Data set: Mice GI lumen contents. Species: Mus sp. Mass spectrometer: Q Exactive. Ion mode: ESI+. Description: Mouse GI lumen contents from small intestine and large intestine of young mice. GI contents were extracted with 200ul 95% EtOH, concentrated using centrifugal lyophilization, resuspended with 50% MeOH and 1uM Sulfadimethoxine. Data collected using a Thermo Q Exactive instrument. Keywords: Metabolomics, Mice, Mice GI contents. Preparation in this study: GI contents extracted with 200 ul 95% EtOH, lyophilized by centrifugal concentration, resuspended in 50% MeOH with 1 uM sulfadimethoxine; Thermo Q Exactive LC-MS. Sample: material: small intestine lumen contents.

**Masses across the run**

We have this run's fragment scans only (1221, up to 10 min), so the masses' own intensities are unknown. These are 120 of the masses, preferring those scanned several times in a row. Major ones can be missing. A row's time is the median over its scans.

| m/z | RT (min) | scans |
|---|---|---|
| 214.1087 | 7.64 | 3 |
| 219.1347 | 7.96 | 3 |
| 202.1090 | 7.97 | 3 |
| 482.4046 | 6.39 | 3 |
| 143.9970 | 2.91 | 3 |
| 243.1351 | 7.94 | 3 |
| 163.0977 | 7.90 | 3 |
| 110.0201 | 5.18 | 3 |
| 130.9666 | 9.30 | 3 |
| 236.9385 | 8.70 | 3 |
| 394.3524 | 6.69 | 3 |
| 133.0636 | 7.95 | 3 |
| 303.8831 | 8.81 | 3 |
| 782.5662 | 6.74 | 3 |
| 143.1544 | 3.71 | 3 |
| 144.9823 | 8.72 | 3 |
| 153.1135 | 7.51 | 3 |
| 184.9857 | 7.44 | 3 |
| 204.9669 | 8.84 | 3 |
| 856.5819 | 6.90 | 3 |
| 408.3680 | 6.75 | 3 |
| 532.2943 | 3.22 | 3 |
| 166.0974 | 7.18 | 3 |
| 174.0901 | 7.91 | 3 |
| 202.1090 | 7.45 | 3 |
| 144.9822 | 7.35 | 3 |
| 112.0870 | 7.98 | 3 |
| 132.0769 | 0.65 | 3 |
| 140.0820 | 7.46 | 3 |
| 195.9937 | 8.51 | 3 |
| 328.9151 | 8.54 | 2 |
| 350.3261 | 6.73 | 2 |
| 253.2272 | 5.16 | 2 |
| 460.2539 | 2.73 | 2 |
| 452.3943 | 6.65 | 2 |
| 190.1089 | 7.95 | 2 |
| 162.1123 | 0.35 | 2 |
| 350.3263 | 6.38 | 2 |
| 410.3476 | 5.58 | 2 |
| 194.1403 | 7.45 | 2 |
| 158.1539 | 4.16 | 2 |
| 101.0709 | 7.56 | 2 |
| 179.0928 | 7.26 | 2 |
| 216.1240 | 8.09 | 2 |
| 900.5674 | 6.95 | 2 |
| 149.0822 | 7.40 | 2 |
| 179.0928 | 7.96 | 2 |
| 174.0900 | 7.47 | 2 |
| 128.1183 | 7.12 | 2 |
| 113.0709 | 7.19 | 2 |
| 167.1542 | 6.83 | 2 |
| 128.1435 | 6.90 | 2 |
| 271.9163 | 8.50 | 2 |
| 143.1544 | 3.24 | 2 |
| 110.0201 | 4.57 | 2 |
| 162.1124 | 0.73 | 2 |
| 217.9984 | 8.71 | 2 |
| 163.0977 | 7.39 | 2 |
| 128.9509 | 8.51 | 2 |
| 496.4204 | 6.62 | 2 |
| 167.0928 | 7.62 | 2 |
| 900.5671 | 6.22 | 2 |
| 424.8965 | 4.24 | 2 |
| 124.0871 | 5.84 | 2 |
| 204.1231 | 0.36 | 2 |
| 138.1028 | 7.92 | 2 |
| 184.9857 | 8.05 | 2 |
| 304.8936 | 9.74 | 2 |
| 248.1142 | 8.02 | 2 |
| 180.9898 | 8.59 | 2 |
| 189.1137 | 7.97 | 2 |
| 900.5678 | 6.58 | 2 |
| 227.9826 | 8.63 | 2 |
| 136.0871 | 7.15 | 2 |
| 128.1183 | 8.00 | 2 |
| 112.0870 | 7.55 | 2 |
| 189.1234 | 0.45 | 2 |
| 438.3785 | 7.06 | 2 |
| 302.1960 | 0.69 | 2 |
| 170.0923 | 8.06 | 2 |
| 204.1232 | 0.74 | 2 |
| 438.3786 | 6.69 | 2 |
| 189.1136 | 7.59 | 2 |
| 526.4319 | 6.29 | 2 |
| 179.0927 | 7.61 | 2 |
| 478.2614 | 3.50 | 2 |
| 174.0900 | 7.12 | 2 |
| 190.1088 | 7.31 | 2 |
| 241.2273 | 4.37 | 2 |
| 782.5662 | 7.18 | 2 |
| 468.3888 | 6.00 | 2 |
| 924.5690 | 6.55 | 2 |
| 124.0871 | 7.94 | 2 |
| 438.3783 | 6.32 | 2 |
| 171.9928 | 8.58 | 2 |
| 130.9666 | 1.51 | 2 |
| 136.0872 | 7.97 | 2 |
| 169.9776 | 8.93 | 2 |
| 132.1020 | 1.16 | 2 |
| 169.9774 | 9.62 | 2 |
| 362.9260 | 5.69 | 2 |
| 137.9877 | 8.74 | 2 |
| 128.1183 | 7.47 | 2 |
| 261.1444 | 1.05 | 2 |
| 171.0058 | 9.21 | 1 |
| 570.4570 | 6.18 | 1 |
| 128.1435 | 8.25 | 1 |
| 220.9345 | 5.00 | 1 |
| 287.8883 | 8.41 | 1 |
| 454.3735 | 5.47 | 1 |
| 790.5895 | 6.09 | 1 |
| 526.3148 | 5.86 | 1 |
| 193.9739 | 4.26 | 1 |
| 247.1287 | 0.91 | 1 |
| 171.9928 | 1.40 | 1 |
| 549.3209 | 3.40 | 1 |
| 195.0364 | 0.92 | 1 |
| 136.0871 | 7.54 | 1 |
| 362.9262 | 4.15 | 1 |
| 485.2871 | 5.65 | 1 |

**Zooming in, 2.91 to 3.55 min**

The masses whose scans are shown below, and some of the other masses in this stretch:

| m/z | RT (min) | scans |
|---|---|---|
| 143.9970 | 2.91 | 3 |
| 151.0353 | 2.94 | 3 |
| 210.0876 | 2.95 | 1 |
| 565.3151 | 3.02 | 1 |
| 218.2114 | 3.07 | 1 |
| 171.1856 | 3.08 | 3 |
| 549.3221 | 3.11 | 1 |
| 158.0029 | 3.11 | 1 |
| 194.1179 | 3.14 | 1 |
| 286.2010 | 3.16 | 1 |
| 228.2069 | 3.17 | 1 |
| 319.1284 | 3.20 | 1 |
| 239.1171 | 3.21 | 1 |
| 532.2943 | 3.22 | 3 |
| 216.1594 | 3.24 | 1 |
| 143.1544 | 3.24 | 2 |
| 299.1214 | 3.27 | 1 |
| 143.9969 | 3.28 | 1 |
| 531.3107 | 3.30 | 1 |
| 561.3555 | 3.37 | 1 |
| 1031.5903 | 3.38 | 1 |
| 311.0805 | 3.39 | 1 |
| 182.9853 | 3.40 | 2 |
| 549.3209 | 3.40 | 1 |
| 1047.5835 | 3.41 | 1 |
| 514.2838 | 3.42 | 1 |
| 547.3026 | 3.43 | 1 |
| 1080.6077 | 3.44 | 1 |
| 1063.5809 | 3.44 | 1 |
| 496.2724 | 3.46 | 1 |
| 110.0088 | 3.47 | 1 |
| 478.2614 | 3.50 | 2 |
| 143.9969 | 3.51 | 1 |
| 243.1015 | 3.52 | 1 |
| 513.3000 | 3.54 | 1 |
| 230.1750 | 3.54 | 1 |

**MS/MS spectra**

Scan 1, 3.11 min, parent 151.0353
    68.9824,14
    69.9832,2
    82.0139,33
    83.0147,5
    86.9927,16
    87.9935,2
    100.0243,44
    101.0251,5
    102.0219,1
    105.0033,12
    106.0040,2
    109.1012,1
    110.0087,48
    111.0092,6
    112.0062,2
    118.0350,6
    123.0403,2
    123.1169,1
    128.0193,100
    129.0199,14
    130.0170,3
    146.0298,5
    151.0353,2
Reads as magnesium adduct ion (MgC5H7N2O2+). Estimated probability 0.79.

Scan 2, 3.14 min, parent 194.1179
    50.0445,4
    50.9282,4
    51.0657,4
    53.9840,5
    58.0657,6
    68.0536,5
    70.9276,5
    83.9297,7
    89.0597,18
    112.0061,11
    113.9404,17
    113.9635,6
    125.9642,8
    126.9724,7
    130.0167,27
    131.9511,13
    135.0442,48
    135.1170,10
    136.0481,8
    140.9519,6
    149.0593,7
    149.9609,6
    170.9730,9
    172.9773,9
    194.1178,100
Ion formula C11H16NO2+; adduct and structure open. This scan alone may not settle the call.

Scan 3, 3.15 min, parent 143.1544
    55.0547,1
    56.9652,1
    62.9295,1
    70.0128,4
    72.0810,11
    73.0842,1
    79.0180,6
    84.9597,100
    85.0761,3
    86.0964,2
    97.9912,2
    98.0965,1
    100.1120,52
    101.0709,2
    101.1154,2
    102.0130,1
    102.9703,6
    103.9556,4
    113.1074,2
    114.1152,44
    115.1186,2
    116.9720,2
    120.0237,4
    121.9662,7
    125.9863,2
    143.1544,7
Ion C8H19N2+, likely [M+H]+ of C8H18N2; structure open. Estimated probability 0.75.
Fragment ions:
  72.0810: C4H10N+ (loss of C4H9N)
  100.1120: C6H14N+ (loss of C2H5N)
  143.1544: precursor

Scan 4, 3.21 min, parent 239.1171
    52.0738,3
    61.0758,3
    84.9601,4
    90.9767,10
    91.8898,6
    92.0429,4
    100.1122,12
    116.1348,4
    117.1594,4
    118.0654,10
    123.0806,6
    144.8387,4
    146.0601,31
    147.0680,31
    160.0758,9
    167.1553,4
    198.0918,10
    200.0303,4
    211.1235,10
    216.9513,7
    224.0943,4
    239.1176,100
Ion formula C15H15N2O+; adduct and structure open. This scan alone may not settle the call. Estimated probability 0.92.
Fragment ions:
  118.0654: C8H8N+
  123.0806: C8H11O+
  146.0601: C9H8NO+ (loss of C6H7N)
  147.0680: C9H9NO+•
  160.0758: C10H10NO+ (loss of C5H5N)
  198.0918: C13H12NO+ (loss of C2H3N)
  211.1235: C14H15N2+ (loss of CO)
  224.0943: C14H12N2O+•
  239.1176: precursor

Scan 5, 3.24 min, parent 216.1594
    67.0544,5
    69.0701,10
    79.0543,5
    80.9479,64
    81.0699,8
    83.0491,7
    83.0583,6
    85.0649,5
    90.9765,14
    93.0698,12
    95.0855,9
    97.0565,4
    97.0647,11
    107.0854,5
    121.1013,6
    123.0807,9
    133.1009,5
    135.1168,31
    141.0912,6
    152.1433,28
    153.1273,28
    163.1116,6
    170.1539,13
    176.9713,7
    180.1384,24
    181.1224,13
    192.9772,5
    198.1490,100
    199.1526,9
Ion C11H22NO3+, likely [M+H]+ of C11H21NO3; structure open. Estimated probability 0.86.
Fragment ions:
  67.0544: C5H7+
  69.0701: C5H9+
  79.0543: C6H7+
  81.0699: C6H9+
  83.0491: C5H7O+
  85.0649: C5H9O+
  93.0698: C7H9+
  95.0855: C7H11+
  97.0647: C6H9O+
  107.0854: C8H11+
  121.1013: C9H13+
  123.0807: C8H11O+
  133.1009: C10H13+
  135.1168: C10H15+
  141.0912: C8H13O2+ (loss of C3H9NO)
  152.1433: C10H18N+ (loss of CH2O2 + H2O)
  153.1273: C10H17O+ (loss of CH5NO2)
  163.1116: C11H15O+ (loss of 2 H2O + NH3)
  170.1539: C10H20NO+ (loss of CH2O2)
  180.1384: C11H18NO+ (loss of 2 H2O)
  181.1224: C11H17O2+ (loss of H2O + NH3)
  198.1490: C11H20NO2+ (loss of H2O)
Possible structures for C11H21NO3 [M+H]+ (probability):
  11-amino-11-oxoundecanoic acid, NC(=O)CCCCCCCCCC(=O)O (in silico), p=0.17
  none of these, p=0.83

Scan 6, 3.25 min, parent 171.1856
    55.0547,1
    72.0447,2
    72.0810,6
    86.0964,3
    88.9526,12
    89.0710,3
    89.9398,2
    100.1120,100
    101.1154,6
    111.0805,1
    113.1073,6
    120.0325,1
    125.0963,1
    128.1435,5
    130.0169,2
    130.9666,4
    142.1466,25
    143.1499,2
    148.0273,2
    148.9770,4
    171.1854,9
Ion C10H23N2+, likely [M+H]+ of C10H22N2; structure open. Estimated probability 0.89.
Fragment ions:
  72.0810: C4H10N+ (loss of C6H13N)
  100.1120: C6H14N+ (loss of C4H9N)
  113.1073: C6H13N2+ (loss of C4H10)
  128.1435: C8H18N+ (loss of C2H5N)
  171.1854: precursor
Possible structures for C10H22N2 [M+H]+ (probability):
  N,N,N',N'-tetraethylethene-1,2-diamine, CCN(C=CN(CC)CC)CC, p=0.17
  none of these, p=0.83

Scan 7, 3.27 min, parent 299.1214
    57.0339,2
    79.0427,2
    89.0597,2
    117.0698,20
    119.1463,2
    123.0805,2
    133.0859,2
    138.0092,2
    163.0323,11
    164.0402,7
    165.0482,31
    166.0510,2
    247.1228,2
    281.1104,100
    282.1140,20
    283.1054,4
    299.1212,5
[M+H]+ of C17H18N2OS; best candidate, uncertain: Cc1ccc2nc(SCC(C)(O)c3ccccc3)[nH]c2c1. Estimated probability 0.61.
Fragment ions:
  117.0698: C9H9+
  163.0323: C8H7N2S+
  165.0482: C8H9N2S+
  281.1104: C17H17N2S+ (loss of H2O)
  299.1212: precursor
Possible structures for C17H18N2OS [M+H]+ (probability):
  Cc1ccc2nc(SCC(C)(O)c3ccccc3)[nH]c2c1, p=0.61
  none of these, p=0.39

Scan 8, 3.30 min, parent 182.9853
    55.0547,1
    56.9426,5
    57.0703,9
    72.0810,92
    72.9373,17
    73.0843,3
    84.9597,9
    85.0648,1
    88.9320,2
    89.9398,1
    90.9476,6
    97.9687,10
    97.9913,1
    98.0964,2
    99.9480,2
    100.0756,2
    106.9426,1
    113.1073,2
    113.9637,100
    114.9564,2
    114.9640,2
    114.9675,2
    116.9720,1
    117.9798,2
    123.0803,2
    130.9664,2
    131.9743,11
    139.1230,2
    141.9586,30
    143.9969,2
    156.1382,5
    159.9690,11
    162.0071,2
Reads as iron adduct ion (FeC5H7N2O2+). Estimated probability 0.82.

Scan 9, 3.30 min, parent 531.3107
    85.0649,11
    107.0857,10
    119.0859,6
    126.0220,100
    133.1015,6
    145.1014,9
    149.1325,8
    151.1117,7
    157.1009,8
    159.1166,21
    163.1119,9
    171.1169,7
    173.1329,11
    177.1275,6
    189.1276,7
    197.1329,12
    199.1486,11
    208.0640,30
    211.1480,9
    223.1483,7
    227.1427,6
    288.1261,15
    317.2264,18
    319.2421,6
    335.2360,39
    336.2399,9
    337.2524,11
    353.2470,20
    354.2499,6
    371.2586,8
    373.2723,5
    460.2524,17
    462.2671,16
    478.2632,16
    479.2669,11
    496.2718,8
Tentative composition C26H47N2O7S+. Estimated probability 0.67. Likely class: Steroids and steroid derivatives.
Fragment ions:
  85.0649: C5H9O+
  107.0857: C8H11+
  119.0859: C9H11+
  126.0220: C2H8NO3S+
  133.1015: C10H13+
  145.1014: C11H13+
  149.1325: C11H17+
  151.1117: C10H15O+
  157.1009: C12H13+
  159.1166: C12H15+
  163.1119: C11H15O+
  171.1169: C13H15+
  173.1329: C13H17+
  177.1275: C12H17O+
  189.1276: C13H17O+
  197.1329: C15H17+
  199.1486: C15H19+
  208.0640: C7H14NO4S+
  211.1480: C16H19+
  227.1427: C16H19O+
  288.1261: C13H22NO4S+
  371.2586: C24H35O3+
  460.2524: C26H38NO4S+
  478.2632: C26H40NO5S+ (loss of 2 H2O + NH3)
  496.2718: C26H42NO6S+ (loss of H2O + NH3)
Possible structures for C26H43NO7S [M+NH4]+ (probability):
  CC(CCC(=O)NCCS(=O)(=O)O)C1CCC2C3C(=O)C(O)C4CC(O)CCC4(C)C3CCC12C (in silico), p=0.14
  none of these, p=0.86

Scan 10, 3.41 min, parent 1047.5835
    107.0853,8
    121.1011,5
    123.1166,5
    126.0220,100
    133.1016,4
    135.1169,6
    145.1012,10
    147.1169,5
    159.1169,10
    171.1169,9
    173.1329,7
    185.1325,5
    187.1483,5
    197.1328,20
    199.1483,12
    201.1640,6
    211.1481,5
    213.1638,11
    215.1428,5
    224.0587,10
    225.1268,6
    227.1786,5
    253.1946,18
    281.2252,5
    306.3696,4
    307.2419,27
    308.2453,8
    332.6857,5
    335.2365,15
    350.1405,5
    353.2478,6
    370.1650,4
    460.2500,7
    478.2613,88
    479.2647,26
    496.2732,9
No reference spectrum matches. Formula: undetermined. By mass alone: 173.1329 C13H17+, 171.1169 C13H15+, 159.1169 C12H15+, 147.1169 C11H15+, 145.1012 C11H13+, 135.1169 C10H15+, 107.0853 C8H11+.

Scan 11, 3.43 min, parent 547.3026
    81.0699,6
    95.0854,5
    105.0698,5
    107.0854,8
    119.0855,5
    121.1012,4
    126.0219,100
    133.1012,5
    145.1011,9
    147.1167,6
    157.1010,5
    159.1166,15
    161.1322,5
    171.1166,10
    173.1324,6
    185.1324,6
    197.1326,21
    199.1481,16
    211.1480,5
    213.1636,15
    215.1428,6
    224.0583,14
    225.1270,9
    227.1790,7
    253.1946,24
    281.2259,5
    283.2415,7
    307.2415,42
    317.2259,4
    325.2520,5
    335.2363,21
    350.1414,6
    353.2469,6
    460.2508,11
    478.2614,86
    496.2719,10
Ion C26H47N2O8S+, likely [M+NH4]+ of C26H43NO8S; structure open. Estimated probability 0.76.
Fragment ions:
  81.0699: C6H9+
  95.0854: C7H11+
  105.0698: C8H9+
  107.0854: C8H11+
  119.0855: C9H11+
  121.1012: C9H13+
  126.0219: C2H8NO3S+
  133.1012: C10H13+
  145.1011: C11H13+
  147.1167: C11H15+
  157.1010: C12H13+
  159.1166: C12H15+
  161.1322: C12H17+
  171.1166: C13H15+
  173.1324: C13H17+
  185.1324: C14H17+
  197.1326: C15H17+
  199.1481: C15H19+
  211.1480: C16H19+
  213.1636: C16H21+
  215.1428: C15H19O+
  224.0583: C7H14NO5S+
  227.1790: C17H23+
  253.1946: C19H25+
  281.2259: C21H29+
  283.2415: C21H31+
  325.2520: C23H33O+

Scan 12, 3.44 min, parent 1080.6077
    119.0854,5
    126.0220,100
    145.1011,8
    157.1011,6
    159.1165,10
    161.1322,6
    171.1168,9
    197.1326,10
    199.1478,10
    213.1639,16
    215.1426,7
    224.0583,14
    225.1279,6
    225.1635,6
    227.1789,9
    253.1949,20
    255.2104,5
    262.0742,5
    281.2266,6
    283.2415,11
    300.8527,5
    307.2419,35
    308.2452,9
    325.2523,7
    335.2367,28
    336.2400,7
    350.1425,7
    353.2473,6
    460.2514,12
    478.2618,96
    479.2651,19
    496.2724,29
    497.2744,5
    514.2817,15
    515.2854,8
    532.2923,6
Tentative composition C52H94N3O16S2+. Estimated probability 0.71. Likely class: Steroids and steroid derivatives. This ion alone may not settle the call.
Fragment ions:
  119.0854: C9H11+
  126.0220: C2H8NO3S+
  145.1011: C11H13+
  157.1011: C12H13+
  159.1165: C12H15+
  161.1322: C12H17+
  171.1168: C13H15+
  197.1326: C15H17+
  199.1478: C15H19+
  213.1639: C16H21+
  215.1426: C15H19O+
  224.0583: C7H14NO5S+
  225.1279: C16H17O+
  225.1635: C17H21+
  227.1789: C17H23+
  253.1949: C19H25+
  255.2104: C19H27+
  262.0742: C10H16NO5S+
  281.2266: C21H29+
  283.2415: C21H31+
  325.2523: C23H33O+
  350.1425: C18H24NO4S+
  496.2724: C26H42NO6S+

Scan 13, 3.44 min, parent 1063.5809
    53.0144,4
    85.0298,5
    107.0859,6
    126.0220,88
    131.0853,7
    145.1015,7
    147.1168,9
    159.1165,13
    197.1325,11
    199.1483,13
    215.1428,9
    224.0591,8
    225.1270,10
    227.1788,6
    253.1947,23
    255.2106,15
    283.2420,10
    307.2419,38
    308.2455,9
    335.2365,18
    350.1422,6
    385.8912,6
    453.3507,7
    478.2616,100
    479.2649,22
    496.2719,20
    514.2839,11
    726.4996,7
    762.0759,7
Tentative composition C52H91N2O16S2+. Estimated probability 0.80. Likely class: Steroids and steroid derivatives.
Fragment ions:
  53.0144: C2HN2+
  107.0859: C8H11+
  126.0220: C2H8NO3S+
  131.0853: C10H11+
  145.1015: C11H13+
  147.1168: C11H15+
  159.1165: C12H15+
  197.1325: C15H17+
  199.1483: C15H19+
  215.1428: C15H19O+
  224.0591: C7H14NO5S+
  227.1788: C17H23+
  253.1947: C19H25+
  255.2106: C19H27+
  283.2420: C21H31+
  350.1422: C18H24NO4S+
  478.2616: C26H40NO5S+
  514.2839: C26H44NO7S+

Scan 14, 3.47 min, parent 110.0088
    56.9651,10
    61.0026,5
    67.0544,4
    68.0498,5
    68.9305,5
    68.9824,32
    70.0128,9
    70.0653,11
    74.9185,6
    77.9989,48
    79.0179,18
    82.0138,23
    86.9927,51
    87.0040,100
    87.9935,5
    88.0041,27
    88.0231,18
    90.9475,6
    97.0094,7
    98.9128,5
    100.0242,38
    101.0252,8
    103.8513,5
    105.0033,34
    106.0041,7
Reads as magnesium adduct ion (MgC3H4NO2+). Estimated probability 0.96.

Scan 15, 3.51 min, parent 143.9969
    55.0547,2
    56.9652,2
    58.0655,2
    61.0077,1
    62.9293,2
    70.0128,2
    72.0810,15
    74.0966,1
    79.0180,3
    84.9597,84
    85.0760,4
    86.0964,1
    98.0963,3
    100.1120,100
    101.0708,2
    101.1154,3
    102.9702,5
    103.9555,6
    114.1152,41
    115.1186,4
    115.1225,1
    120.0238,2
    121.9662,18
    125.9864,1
Reads as inorganic or metal-containing ion. This scan alone may not settle the call. Estimated probability 0.78.

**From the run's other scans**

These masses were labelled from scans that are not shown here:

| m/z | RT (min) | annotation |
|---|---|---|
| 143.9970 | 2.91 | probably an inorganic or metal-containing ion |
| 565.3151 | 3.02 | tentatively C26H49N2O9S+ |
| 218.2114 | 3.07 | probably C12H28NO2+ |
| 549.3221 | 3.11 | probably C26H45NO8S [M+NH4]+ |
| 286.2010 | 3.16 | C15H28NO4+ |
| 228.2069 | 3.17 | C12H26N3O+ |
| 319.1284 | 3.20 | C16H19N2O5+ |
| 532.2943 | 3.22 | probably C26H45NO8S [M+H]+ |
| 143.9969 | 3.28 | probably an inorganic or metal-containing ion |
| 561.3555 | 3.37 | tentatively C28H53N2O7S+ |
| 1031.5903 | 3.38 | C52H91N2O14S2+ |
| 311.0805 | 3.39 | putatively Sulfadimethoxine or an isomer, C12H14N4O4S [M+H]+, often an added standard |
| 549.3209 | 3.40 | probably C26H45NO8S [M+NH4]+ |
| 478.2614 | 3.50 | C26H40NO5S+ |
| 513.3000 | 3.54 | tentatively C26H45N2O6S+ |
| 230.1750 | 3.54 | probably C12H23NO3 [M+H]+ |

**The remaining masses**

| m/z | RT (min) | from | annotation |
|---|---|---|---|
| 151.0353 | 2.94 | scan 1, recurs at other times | probably a magnesium adduct ion (perhaps background, or a peak's tail) |
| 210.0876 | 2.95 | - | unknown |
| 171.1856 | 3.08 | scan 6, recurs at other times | probably C10H22N2 [M+H]+ (perhaps background, or a peak's tail) |
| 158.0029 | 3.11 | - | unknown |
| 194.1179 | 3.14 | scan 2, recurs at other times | probably C11H16NO2+ (perhaps background, or a peak's tail) |
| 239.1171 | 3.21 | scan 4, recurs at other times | probably C15H15N2O+ (perhaps background, or a peak's tail) |
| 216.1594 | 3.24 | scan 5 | probably C11H21NO3 [M+H]+ |
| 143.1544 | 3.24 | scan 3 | probably C8H18N2 [M+H]+ |
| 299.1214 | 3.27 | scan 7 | tentatively Cc1ccc2nc(SCC(C)(O)c3ccccc3)[nH]c2c1, C17H18N2OS [M+H]+ |
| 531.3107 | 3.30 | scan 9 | tentatively C26H47N2O7S+ |
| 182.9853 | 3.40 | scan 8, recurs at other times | probably an iron adduct ion (perhaps background, or a peak's tail) |
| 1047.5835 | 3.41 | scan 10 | unknown |
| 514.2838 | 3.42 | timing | probably [M+H-H2O]+ of the molecule that gives 549.3209 (C26H45NO8S) |
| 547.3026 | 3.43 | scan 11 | probably C26H43NO8S [M+NH4]+ |
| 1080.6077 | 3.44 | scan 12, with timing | probably [2M+NH4]+ of the molecule that gives 549.3209 (C26H45NO8S) |
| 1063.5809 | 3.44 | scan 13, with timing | probably [2M+H]+ of the molecule that gives 549.3209 (C26H45NO8S) |
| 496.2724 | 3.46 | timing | probably [M+H-2H2O]+ of the molecule that gives 549.3209 (C26H45NO8S) |
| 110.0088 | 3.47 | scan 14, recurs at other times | probably a magnesium adduct ion (perhaps background, or a peak's tail) |
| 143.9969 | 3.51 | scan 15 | probably an inorganic or metal-containing ion |
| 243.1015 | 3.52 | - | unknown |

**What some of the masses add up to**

- At 3.40 min, 5 masses probably come from one molecule, C26H45NO8S: 549.3209 [M+NH4]+, 514.2838 [M+H-H2O]+, 496.2724 [M+H-2H2O]+, 1063.5809 [2M+H]+ and 1080.6077 [2M+NH4]+.